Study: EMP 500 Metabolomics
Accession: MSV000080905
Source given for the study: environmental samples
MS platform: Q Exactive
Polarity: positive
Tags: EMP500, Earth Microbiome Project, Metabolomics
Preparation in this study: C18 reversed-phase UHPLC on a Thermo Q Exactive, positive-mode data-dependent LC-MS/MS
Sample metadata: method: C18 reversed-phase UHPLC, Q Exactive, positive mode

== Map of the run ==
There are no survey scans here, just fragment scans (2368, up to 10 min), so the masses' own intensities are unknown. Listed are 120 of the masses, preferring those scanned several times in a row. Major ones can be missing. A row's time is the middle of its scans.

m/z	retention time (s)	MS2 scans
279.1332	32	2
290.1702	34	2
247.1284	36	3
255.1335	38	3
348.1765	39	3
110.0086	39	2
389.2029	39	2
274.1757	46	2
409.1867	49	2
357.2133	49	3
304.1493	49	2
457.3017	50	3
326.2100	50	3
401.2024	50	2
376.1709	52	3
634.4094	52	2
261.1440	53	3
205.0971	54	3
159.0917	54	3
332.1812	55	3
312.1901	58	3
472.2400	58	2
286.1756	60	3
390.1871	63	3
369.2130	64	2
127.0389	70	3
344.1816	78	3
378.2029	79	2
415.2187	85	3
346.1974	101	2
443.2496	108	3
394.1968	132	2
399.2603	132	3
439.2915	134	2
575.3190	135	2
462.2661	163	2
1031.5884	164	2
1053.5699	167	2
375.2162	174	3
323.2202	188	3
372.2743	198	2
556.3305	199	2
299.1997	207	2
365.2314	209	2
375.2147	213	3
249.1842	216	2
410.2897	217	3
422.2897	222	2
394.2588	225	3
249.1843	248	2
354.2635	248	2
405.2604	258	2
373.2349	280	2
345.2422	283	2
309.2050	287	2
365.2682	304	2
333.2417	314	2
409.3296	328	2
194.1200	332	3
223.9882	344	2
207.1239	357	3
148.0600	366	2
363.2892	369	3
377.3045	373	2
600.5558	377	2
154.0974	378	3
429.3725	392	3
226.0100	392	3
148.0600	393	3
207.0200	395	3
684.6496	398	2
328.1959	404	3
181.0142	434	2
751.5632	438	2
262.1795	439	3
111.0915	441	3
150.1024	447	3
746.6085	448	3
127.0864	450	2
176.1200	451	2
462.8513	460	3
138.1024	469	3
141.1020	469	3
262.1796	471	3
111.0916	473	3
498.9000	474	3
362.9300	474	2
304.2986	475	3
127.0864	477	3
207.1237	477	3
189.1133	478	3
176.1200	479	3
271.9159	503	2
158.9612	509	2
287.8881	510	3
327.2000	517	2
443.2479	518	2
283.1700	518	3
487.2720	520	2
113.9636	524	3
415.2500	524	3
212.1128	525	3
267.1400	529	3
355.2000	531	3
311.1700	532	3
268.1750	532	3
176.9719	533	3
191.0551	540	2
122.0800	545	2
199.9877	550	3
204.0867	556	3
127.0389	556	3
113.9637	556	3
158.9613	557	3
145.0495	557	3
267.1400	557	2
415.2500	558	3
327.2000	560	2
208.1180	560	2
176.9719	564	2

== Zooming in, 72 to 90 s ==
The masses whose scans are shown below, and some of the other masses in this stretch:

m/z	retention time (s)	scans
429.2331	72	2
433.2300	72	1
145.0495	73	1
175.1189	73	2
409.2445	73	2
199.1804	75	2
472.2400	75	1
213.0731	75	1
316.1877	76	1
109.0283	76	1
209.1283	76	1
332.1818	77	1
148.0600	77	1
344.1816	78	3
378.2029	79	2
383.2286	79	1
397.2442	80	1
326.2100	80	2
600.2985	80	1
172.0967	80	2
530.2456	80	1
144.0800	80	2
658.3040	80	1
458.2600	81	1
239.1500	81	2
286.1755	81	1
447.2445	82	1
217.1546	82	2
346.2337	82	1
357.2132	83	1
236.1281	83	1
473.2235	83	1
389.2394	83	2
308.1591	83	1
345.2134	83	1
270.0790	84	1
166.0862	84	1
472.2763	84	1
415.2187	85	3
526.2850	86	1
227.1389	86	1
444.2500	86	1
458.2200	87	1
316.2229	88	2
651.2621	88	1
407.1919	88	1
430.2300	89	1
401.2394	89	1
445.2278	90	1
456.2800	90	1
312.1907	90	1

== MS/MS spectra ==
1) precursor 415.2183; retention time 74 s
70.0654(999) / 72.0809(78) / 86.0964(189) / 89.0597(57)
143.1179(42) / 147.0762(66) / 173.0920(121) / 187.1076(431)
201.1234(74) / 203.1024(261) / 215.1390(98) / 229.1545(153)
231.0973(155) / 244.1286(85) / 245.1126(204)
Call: C18H31N4O7+; most likely C18H30N4O7 as [M+H]+. No structure assigned.
Assigned peaks:
- m/z 245.1126 C10H17N2O5+
- m/z 244.1286 C10H18N3O4+
- m/z 231.0973 C9H15N2O5+
- m/z 229.1545 C11H21N2O3+
- m/z 215.1390 C10H19N2O3+
- m/z 203.1024 C8H15N2O4+
- m/z 201.1234 C9H17N2O3+
- m/z 187.1076 C8H15N2O3+
- m/z 173.0920 C7H13N2O3+
- m/z 147.0762 C5H11N2O3+
- m/z 143.1179 C7H15N2O+
- m/z 89.0597 C4H9O2+
- m/z 86.0964 C5H12N+
- m/z 72.0809 C4H10N+
- m/z 70.0654 C4H8N+

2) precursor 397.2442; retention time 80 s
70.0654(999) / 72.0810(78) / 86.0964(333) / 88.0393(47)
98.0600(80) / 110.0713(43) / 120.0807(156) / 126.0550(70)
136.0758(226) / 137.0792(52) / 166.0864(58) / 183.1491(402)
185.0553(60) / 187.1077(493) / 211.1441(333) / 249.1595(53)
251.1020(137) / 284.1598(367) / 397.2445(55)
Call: C19H33N4O5+; most likely C19H32N4O5 as [M+H]+. No structure assigned. Class: Polypeptides.
Assigned peaks:
- m/z 397.2445 C19H33N4O5+ (precursor)
- m/z 284.1598 C13H22N3O4+
- m/z 251.1020 C12H15N2O4+
- m/z 249.1595 C14H21N2O2+
- m/z 211.1441 C11H19N2O2+
- m/z 187.1077 C8H15N2O3+
- m/z 185.0553 C7H9N2O4+
- m/z 183.1491 C10H19N2O+
- m/z 166.0864 C9H12NO2+
- m/z 136.0758 C8H10NO+
- m/z 126.0550 C6H8NO2+
- m/z 120.0807 C8H10N+
- m/z 110.0713 C5H8N3+
- m/z 98.0600 C5H8NO+
- m/z 88.0393 C3H6NO2+
- m/z 86.0964 C5H12N+
- m/z 72.0810 C4H10N+
- m/z 70.0654 C4H8N+
Possible structures for C19H32N4O5 [M+H]+ (probability):
- CC(C)CC(N)C(=O)N1CCCC1C(=O)N1CCCC1C(=O)NC(C)C(=O)O (in silico), p=0.07
- CCC(C)C(N)C(=O)N1CCCC1C(=O)N1CCCC1C(=O)NC(C)C(=O)O (in silico), p=0.07
- none of these, p=0.86

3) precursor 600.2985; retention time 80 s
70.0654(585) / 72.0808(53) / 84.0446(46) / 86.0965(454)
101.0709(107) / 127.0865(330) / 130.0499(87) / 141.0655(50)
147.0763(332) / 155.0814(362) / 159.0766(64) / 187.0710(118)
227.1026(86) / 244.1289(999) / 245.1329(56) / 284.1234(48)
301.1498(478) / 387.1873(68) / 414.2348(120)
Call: Fragments with one fitting formula: 159.0766 C6H11N2O3+, 155.0814 C7H11N2O2+, 147.0763 C5H11N2O3+, 141.0655 C6H9N2O2+, 130.0499 C5H8NO3+, 127.0865 C6H11N2O+, 101.0709 C4H9N2O+, 86.0965 C5H12N+, 72.0808 C4H10N+, 70.0654 C4H8N+.

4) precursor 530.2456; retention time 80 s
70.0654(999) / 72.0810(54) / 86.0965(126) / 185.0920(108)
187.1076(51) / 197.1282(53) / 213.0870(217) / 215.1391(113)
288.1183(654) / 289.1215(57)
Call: Ion formula C22H36N5O10+; adduct and structure open. Class: Polypeptides.
Assigned peaks:
- m/z 288.1183 C11H18N3O6+
- m/z 215.1391 C10H19N2O3+
- m/z 213.0870 C9H13N2O4+
- m/z 197.1282 C10H17N2O2+
- m/z 187.1076 C8H15N2O3+
- m/z 185.0920 C8H13N2O3+
- m/z 86.0965 C5H12N+
- m/z 72.0810 C4H10N+
- m/z 70.0654 C4H8N+

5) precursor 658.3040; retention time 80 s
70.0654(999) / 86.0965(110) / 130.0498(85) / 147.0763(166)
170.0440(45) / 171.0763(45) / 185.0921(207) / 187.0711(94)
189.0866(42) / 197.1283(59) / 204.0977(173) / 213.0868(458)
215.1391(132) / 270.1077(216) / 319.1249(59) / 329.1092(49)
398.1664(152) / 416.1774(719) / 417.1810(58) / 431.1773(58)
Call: Tentatively CC(C)CC(NC(=O)C(N)CCC(=O)O)C(=O)N1CCCC1C(=O)NC(CC(=O)O)C(=O)NCC(=O)NC(CCC(N)=O)C(=O)O or a related isomer (C27H43N7O12, [M+H]+). Class: Polypeptides.
Assigned peaks:
- m/z 431.1773 C17H27N4O9+
- m/z 270.1077 C11H16N3O5+
- m/z 215.1391 C10H19N2O3+
- m/z 213.0868 C9H13N2O4+
- m/z 204.0977 C7H14N3O4+
- m/z 197.1283 C10H17N2O2+
- m/z 189.0866 C7H13N2O4+
- m/z 187.0711 C7H11N2O4+
- m/z 185.0921 C8H13N2O3+
- m/z 171.0763 C7H11N2O3+
- m/z 170.0440 C7H8NO4+
- m/z 147.0763 C5H11N2O3+
- m/z 130.0498 C5H8NO3+
- m/z 86.0965 C5H12N+
- m/z 70.0654 C4H8N+
Possible structures for C27H43N7O12 [M+H]+ (probability):
- CC(C)CC(NC(=O)C(N)CCC(=O)O)C(=O)N1CCCC1C(=O)NC(CC(=O)O)C(=O)NCC(=O)NC(CCC(N)=O)C(=O)O, p=0.38
- CCC(C)C(NC(=O)C(N)CCC(=O)O)C(=O)N1CCCC1C(=O)NC(CC(=O)O)C(=O)NCC(=O)NC(CCC(N)=O)C(=O)O (in silico), p=0.07
- none of these, p=0.55

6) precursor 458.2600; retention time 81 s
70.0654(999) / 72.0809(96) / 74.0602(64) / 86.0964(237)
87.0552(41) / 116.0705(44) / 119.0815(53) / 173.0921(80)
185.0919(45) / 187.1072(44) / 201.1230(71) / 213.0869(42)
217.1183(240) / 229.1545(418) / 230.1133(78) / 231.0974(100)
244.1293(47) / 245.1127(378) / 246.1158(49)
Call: Tentative composition C20H36N5O7+.
Assigned peaks:
- m/z 245.1127 C10H17N2O5+
- m/z 244.1293 C10H18N3O4+
- m/z 231.0974 C9H15N2O5+
- m/z 230.1133 C9H16N3O4+
- m/z 229.1545 C11H21N2O3+
- m/z 217.1183 C9H17N2O4+
- m/z 213.0869 C9H13N2O4+
- m/z 201.1230 C9H17N2O3+
- m/z 187.1072 C8H15N2O3+
- m/z 185.0919 C8H13N2O3+
- m/z 173.0921 C7H13N2O3+
- m/z 119.0815 C4H11N2O2+
- m/z 116.0705 C5H10NO2+
- m/z 87.0552 C3H7N2O+
- m/z 86.0964 C5H12N+
- m/z 74.0602 C3H8NO+
- m/z 72.0809 C4H10N+
- m/z 70.0654 C4H8N+

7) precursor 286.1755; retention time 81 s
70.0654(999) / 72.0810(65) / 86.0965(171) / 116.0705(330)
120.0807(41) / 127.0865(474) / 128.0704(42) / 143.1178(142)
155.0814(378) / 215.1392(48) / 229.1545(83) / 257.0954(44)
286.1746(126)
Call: Ion formula C13H24N3O4+; adduct and structure open.
Assigned peaks:
- m/z 286.1746 C13H24N3O4+ (precursor)
- m/z 229.1545 C11H21N2O3+ (C2H3NO lost)
- m/z 215.1392 C10H19N2O3+ (C3H5NO lost)
- m/z 155.0814 C7H11N2O2+
- m/z 143.1178 C7H15N2O+
- m/z 128.0704 C6H10NO2+
- m/z 127.0865 C6H11N2O+
- m/z 120.0807 C8H10N+
- m/z 116.0705 C5H10NO2+
- m/z 86.0965 C5H12N+
- m/z 72.0810 C4H10N+
- m/z 70.0654 C4H8N+

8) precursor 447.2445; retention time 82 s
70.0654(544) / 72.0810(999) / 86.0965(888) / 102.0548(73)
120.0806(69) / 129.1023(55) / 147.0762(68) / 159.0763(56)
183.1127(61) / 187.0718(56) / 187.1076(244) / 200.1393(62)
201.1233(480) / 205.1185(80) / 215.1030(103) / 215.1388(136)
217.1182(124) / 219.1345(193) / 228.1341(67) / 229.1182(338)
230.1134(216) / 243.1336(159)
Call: C19H35N4O8+; most likely C19H34N4O8 as [M+H]+. No structure assigned. Class: Polypeptides.
Assigned peaks:
- m/z 243.1336 C11H19N2O4+
- m/z 230.1134 C9H16N3O4+
- m/z 229.1182 C10H17N2O4+
- m/z 228.1341 C10H18N3O3+
- m/z 219.1345 C9H19N2O4+
- m/z 217.1182 C9H17N2O4+
- m/z 215.1388 C10H19N2O3+
- m/z 215.1030 C9H15N2O4+
- m/z 205.1185 C8H17N2O4+
- m/z 201.1233 C9H17N2O3+
- m/z 200.1393 C9H18N3O2+
- m/z 187.1076 C8H15N2O3+
- m/z 187.0718 C7H11N2O4+
- m/z 183.1127 C9H15N2O2+
- m/z 159.0763 C6H11N2O3+
- m/z 147.0762 C5H11N2O3+
- m/z 129.1023 C6H13N2O+
- m/z 120.0806 C8H10N+
- m/z 102.0548 C4H8NO2+
- m/z 86.0965 C5H12N+
- m/z 72.0810 C4H10N+
- m/z 70.0654 C4H8N+
Possible structures for C19H34N4O8 [M+H]+ (probability):
- CCC(C)C(NC(=O)C(CCC(=O)O)NC(=O)C(N)C(C)C)C(=O)NC(CO)C(=O)O (in silico), p=0.16
- none of these, p=0.84

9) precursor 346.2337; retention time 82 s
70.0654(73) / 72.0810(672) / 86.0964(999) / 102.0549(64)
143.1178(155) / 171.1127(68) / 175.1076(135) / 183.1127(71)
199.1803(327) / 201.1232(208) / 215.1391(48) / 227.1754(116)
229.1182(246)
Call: Tentatively Leu-Thr-Ile, CCC(C)C(NC(=O)C(NC(=O)C(N)CC(C)C)C(C)O)C(=O)O or a related isomer (C16H31N3O5, [M+H]+). Class: Polypeptides.
Assigned peaks:
- m/z 229.1182 C10H17N2O4+
- m/z 227.1754 C12H23N2O2+
- m/z 215.1391 C10H19N2O3+
- m/z 201.1232 C9H17N2O3+
- m/z 199.1803 C11H23N2O+
- m/z 183.1127 C9H15N2O2+
- m/z 175.1076 C7H15N2O3+
- m/z 171.1127 C8H15N2O2+
- m/z 143.1178 C7H15N2O+
- m/z 102.0549 C4H8NO2+
- m/z 86.0964 C5H12N+
- m/z 72.0810 C4H10N+
- m/z 70.0654 C4H8N+

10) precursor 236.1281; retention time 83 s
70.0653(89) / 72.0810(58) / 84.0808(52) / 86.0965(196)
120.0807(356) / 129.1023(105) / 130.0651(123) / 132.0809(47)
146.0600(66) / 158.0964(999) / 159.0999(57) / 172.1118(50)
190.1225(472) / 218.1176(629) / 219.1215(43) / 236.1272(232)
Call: C13H18NO3+; most likely C13H17NO3 as [M+H]+. No structure assigned.
Assigned peaks:
- m/z 236.1272 C13H18NO3+ (precursor)
- m/z 218.1176 C13H16NO2+ (H2O lost)
- m/z 190.1225 C12H16NO+ (CH2O2 lost)
- m/z 172.1118 C12H14N+ (CH2O2 + H2O lost)
- m/z 158.0964 C11H12N+ (C2H6O3 lost)
- m/z 146.0600 C9H8NO+ (C4H10O2 lost)
- m/z 132.0809 C9H10N+
- m/z 130.0651 C9H8N+
- m/z 120.0807 C8H10N+
- m/z 86.0965 C5H12N+
- m/z 84.0808 C5H10N+
- m/z 72.0810 C4H10N+
- m/z 70.0653 C4H8N+

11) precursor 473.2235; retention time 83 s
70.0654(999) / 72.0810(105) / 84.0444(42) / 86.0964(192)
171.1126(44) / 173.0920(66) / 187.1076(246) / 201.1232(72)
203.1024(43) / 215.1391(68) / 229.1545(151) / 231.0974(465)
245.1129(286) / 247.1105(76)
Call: Candidate ion formulas, none certain: C20H33N4O9+, score 0.15. Fragments with one fitting formula: 173.0920 C7H13N2O3+, 86.0964 C5H12N+, 72.0810 C4H10N+, 70.0654 C4H8N+.

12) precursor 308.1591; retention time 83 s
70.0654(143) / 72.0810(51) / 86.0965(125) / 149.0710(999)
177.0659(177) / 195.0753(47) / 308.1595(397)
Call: Tentative composition C13H23N3NaO4+. Another ion of the same compound would help confirm this.
Assigned peaks:
- m/z 308.1595 C13H23N3NaO4+ (precursor)
- m/z 149.0710 C8H9N2O+
- m/z 86.0965 C5H12N+
- m/z 72.0810 C4H10N+
- m/z 70.0654 C4H8N+

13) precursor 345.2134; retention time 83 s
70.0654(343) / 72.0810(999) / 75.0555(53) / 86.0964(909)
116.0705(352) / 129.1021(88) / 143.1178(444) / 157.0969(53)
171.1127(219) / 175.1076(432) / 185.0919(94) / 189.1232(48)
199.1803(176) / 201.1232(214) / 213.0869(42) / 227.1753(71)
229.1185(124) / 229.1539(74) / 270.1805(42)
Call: C15H29N4O5+; most likely C15H28N4O5 as [M+H]+. No structure assigned. Class: Polypeptides.
Assigned peaks:
- m/z 270.1805 C13H24N3O3+ (C2H5NO2 lost)
- m/z 229.1539 C11H21N2O3+
- m/z 229.1185 C10H17N2O4+
- m/z 227.1753 C12H23N2O2+
- m/z 213.0869 C9H13N2O4+
- m/z 201.1232 C9H17N2O3+
- m/z 199.1803 C11H23N2O+
- m/z 189.1232 C8H17N2O3+
- m/z 185.0919 C8H13N2O3+
- m/z 175.1076 C7H15N2O3+
- m/z 171.1127 C8H15N2O2+
- m/z 157.0969 C7H13N2O2+
- m/z 143.1178 C7H15N2O+
- m/z 129.1021 C6H13N2O+
- m/z 116.0705 C5H10NO2+
- m/z 86.0964 C5H12N+
- m/z 75.0555 C2H7N2O+
- m/z 72.0810 C4H10N+
- m/z 70.0654 C4H8N+
Possible structures for C15H28N4O5 [M+H]+ (probability):
- CCC(C)C(NC(=O)CN)C(=O)NC(C(=O)NCC(=O)O)C(C)C (in silico), p=0.07
- CCC(C)C(N)C(=O)NCC(=O)NC(C(=O)NCC(=O)O)C(C)C (in silico), p=0.06
- none of these, p=0.87

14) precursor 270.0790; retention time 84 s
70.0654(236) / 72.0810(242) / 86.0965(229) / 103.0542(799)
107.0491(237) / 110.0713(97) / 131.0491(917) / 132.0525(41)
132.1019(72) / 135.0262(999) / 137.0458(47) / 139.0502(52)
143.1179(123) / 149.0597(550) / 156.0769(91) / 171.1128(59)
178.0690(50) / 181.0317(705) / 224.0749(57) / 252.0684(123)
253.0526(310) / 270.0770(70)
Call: C12H16NO4S+; most likely C12H15NO4S as [M+H]+. No structure assigned. Class: Carboxylic acids and derivatives.
Assigned peaks:
- m/z 270.0770 C12H16NO4S+ (precursor)
- m/z 253.0526 C12H13O4S+ (NH3 lost)
- m/z 252.0684 C12H14NO3S+ (H2O lost)
- m/z 224.0749 C11H14NO2S+ (CH2O2 lost)
- m/z 181.0317 C9H9O2S+ (C3H7NO2 lost)
- m/z 178.0690 C10H12NS+ (C2H4O4 lost)
- m/z 149.0597 C9H9O2+
- m/z 135.0262 C8H7S+
- m/z 131.0491 C9H7O+
- m/z 107.0491 C7H7O+
- m/z 103.0542 C8H7+
- m/z 86.0965 C5H12N+
- m/z 72.0810 C4H10N+
- m/z 70.0654 C4H8N+
Possible structures for C12H15NO4S [M+H]+ (probability):
- NC(CSC(Cc1ccccc1)C(=O)O)C(=O)O (in silico), p=0.20
- NC(CSCC(C(=O)O)c1ccccc1)C(=O)O (in silico), p=0.04
- none of these, p=0.76

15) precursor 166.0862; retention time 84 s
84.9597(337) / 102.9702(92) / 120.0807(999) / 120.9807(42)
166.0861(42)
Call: [M+H]+ of C9H11NO2, probably Phenylalanine, NC(Cc1ccccc1)C(=O)O.
Assigned peaks:
- m/z 166.0861 C9H12NO2+ (precursor)
- m/z 120.0807 C8H10N+ phenylalanine immonium
Possible structures for C9H11NO2 [M+H]+ (probability):
- Phenylalanine, NC(Cc1ccccc1)C(=O)O, p=0.83
- none of these, p=0.17

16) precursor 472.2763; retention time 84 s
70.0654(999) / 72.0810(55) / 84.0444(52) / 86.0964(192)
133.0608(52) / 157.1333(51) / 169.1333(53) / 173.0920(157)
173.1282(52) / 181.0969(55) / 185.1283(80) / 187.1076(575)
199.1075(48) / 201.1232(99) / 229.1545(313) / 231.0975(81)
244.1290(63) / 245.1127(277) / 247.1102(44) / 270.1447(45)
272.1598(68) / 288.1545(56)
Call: C21H38N5O7+; most likely C21H37N5O7 as [M+H]+. No structure assigned. Class: Polypeptides.
Assigned peaks:
- m/z 288.1545 C12H22N3O5+
- m/z 272.1598 C12H22N3O4+
- m/z 270.1447 C12H20N3O4+
- m/z 245.1127 C10H17N2O5+
- m/z 244.1290 C10H18N3O4+
- m/z 231.0975 C9H15N2O5+
- m/z 229.1545 C11H21N2O3+
- m/z 201.1232 C9H17N2O3+
- m/z 199.1075 C9H15N2O3+
- m/z 187.1076 C8H15N2O3+
- m/z 185.1283 C9H17N2O2+
- m/z 181.0969 C9H13N2O2+
- m/z 173.1282 C8H17N2O2+
- m/z 173.0920 C7H13N2O3+
- m/z 169.1333 C9H17N2O+
- m/z 157.1333 C8H17N2O+
- m/z 133.0608 C4H9N2O3+
- m/z 86.0964 C5H12N+
- m/z 84.0444 C4H6NO+
- m/z 72.0810 C4H10N+
- m/z 70.0654 C4H8N+

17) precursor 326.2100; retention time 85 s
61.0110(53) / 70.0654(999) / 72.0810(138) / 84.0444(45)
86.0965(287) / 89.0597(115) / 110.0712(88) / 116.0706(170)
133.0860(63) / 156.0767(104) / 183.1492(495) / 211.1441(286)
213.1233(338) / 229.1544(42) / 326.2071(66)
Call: Candidate ion formulas, none certain: C13H32N3O4S+, score 0.19. Fragments with one fitting formula: 133.0860 C6H13O3+, 116.0706 C5H10NO2+, 110.0712 C5H8N3+, 89.0597 C4H9O2+, 86.0965 C5H12N+, 72.0810 C4H10N+, 70.0654 C4H8N+.

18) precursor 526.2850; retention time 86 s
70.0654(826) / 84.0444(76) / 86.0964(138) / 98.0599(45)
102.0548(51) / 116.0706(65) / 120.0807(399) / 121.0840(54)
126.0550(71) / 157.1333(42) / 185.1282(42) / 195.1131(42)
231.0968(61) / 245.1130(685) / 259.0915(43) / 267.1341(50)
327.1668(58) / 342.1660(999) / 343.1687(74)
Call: Tentatively CCC(C)C(N)C(=O)NC(C)C(=O)N1CCCC1C(=O)N1CCCC1C(=O)NC(CCC(=O)O)C(=O)O or a related isomer (C24H39N5O8, [M+H]+).
Assigned peaks:
- m/z 342.1660 C15H24N3O6+
- m/z 327.1668 C14H23N4O5+
- m/z 267.1341 C13H19N2O4+
- m/z 259.0915 C10H15N2O6+
- m/z 245.1130 C10H17N2O5+
- m/z 231.0968 C9H15N2O5+
- m/z 195.1131 C10H15N2O2+
- m/z 185.1282 C9H17N2O2+
- m/z 157.1333 C8H17N2O+
- m/z 126.0550 C6H8NO2+
- m/z 120.0807 C8H10N+
- m/z 116.0706 C5H10NO2+
- m/z 102.0548 C4H8NO2+
- m/z 98.0599 C5H8NO+
- m/z 86.0964 C5H12N+
- m/z 84.0444 C4H6NO+
- m/z 70.0654 C4H8N+
Possible structures for C24H39N5O8 [M+H]+ (probability):
- CCC(C)C(N)C(=O)NC(C)C(=O)N1CCCC1C(=O)N1CCCC1C(=O)NC(CCC(=O)O)C(=O)O, p=0.21
- CC(C)CC(N)C(=O)NC(C)C(=O)N1CCCC1C(=O)N1CCCC1C(=O)NC(CCC(=O)O)C(=O)O (in silico), p=0.03
- none of these, p=0.76

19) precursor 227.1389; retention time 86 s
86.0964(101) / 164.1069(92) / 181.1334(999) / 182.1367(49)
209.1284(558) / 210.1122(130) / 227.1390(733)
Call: C11H19N2O3+; most likely C11H18N2O3 as [M+H]+. No structure assigned.
Assigned peaks:
- m/z 227.1390 C11H19N2O3+ (precursor)
- m/z 210.1122 C11H16NO3+ (NH3 lost)
- m/z 209.1284 C11H17N2O2+ (H2O lost)
- m/z 181.1334 C10H17N2O+ (CH2O2 lost)
- m/z 164.1069 C10H14NO+ (CH5NO2 lost)
- m/z 86.0964 C5H12N+

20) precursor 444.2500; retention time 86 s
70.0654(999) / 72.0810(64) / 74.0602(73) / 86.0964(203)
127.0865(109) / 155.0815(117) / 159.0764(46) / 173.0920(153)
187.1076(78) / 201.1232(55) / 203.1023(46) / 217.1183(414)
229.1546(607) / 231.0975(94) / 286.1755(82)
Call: Candidate ion formulas, none certain: C24H34N3O5+, score 0.24; C21H38N3O5S+, score 0.09. Fragments with one fitting formula: 173.0920 C7H13N2O3+, 155.0815 C7H11N2O2+, 127.0865 C6H11N2O+, 86.0964 C5H12N+, 74.0602 C3H8NO+, 72.0810 C4H10N+, 70.0654 C4H8N+.

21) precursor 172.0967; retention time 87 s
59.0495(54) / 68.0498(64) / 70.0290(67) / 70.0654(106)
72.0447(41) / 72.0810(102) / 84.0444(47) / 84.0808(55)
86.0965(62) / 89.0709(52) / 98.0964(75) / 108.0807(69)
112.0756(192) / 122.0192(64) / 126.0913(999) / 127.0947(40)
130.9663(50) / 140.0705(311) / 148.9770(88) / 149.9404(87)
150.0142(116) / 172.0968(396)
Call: Ion formula C8H14NO3+; adduct and structure open.
Assigned peaks:
- m/z 172.0968 C8H14NO3+ (precursor)
- m/z 140.0705 C7H10NO2+ (CH4O lost)
- m/z 126.0913 C7H12NO+ (CH2O2 lost)
- m/z 112.0756 C6H10NO+ (C2H4O2 lost)
- m/z 108.0807 C7H10N+ (CH2O2 + H2O lost)
- m/z 98.0964 C6H12N+ (C2H2O3 lost)
- m/z 86.0965 C5H12N+ (C3H2O3 lost)
- m/z 84.0808 C5H10N+ (C3H4O3 lost)
- m/z 84.0444 C4H6NO+ (C4H8O2 lost)
- m/z 72.0810 C4H10N+
- m/z 72.0447 C3H6NO+
- m/z 70.0654 C4H8N+
- m/z 70.0290 C3H4NO+
- m/z 68.0498 C4H6N+
- m/z 59.0495 C3H7O+

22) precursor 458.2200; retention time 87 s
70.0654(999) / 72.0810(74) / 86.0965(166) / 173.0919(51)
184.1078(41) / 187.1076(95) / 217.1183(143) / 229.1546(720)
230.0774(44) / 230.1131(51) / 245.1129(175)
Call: Fragments with one fitting formula: 173.0919 C7H13N2O3+, 86.0965 C5H12N+, 72.0810 C4H10N+, 70.0654 C4H8N+.

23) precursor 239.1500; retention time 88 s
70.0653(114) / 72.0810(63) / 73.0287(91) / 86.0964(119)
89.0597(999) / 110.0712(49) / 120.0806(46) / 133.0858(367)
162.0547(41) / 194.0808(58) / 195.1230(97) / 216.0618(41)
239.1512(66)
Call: Fragments with one fitting formula: 133.0858 C6H13O3+, 89.0597 C4H9O2+, 86.0964 C5H12N+, 72.0810 C4H10N+, 70.0653 C4H8N+.

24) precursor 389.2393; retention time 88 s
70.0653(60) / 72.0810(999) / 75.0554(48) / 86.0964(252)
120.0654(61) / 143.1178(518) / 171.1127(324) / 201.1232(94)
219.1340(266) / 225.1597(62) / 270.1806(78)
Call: C17H33N4O6+; most likely C17H32N4O6 as [M+H]+. No structure assigned. Class: Polypeptides.
Assigned peaks:
- m/z 270.1806 C13H24N3O3+
- m/z 225.1597 C12H21N2O2+
- m/z 219.1340 C9H19N2O4+
- m/z 201.1232 C9H17N2O3+
- m/z 171.1127 C8H15N2O2+
- m/z 143.1178 C7H15N2O+
- m/z 120.0654 C4H10NO3+
- m/z 86.0964 C5H12N+
- m/z 75.0554 C2H7N2O+
- m/z 72.0810 C4H10N+
- m/z 70.0653 C4H8N+
Possible structures for C17H32N4O6 [M+H]+ (probability):
- CCC(C)C(NC(=O)CN)C(=O)NC(C(=O)NC(C(=O)O)C(C)O)C(C)C (in silico), p=0.13
- none of these, p=0.87

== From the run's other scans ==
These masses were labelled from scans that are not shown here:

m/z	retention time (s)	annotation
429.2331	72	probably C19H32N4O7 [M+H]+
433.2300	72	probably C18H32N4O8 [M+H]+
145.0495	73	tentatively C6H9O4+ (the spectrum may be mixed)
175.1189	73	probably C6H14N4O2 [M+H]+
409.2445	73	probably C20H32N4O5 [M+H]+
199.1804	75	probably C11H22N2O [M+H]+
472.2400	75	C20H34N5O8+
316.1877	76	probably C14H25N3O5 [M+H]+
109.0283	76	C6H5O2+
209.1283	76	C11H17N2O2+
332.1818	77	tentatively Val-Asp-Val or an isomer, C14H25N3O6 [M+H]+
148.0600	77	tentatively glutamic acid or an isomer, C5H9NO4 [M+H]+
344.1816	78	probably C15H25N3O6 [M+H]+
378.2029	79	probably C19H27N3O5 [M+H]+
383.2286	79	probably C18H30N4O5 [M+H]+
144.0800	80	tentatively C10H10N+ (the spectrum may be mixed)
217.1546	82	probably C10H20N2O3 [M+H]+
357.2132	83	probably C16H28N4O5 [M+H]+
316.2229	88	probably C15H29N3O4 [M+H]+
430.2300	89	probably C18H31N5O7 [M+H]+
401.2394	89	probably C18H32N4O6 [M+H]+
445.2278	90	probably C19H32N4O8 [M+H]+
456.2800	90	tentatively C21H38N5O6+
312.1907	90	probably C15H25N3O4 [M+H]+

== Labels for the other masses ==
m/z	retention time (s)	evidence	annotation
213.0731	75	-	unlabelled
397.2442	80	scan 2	probably C19H32N4O5 [M+H]+
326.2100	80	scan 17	unlabelled
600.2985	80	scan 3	unlabelled
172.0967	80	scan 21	C8H14NO3+
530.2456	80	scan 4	C22H36N5O10+
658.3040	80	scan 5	tentatively CC(C)CC(NC(=O)C(N)CCC(=O)O)C(=O)N1CCCC1C(=O)NC(CC(=O)O)C(=O)NCC(=O)NC(CCC(N)=O)C(=O)O or an isomer, C27H43N7O12 [M+H]+
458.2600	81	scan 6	tentatively C20H36N5O7+
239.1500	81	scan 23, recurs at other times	unlabelled (perhaps background, or a peak's tail)
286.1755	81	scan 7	C13H24N3O4+
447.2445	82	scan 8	probably C19H34N4O8 [M+H]+
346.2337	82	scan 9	tentatively Leu-Thr-Ile or an isomer, C16H31N3O5 [M+H]+
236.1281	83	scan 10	probably C13H17NO3 [M+H]+
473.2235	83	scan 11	unlabelled
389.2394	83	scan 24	probably C17H32N4O6 [M+H]+
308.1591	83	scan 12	tentatively C13H23N3NaO4+
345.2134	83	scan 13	probably C15H28N4O5 [M+H]+
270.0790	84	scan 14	probably C12H15NO4S [M+H]+
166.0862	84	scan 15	likely Phenylalanine, C9H11NO2 [M+H]+
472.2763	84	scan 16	probably C21H37N5O7 [M+H]+
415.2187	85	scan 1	probably C18H30N4O7 [M+H]+
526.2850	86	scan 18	tentatively CCC(C)C(N)C(=O)NC(C)C(=O)N1CCCC1C(=O)N1CCCC1C(=O)NC(CCC(=O)O)C(=O)O or an isomer, C24H39N5O8 [M+H]+
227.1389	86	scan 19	probably C11H18N2O3 [M+H]+
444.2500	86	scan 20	unlabelled
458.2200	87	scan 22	unlabelled
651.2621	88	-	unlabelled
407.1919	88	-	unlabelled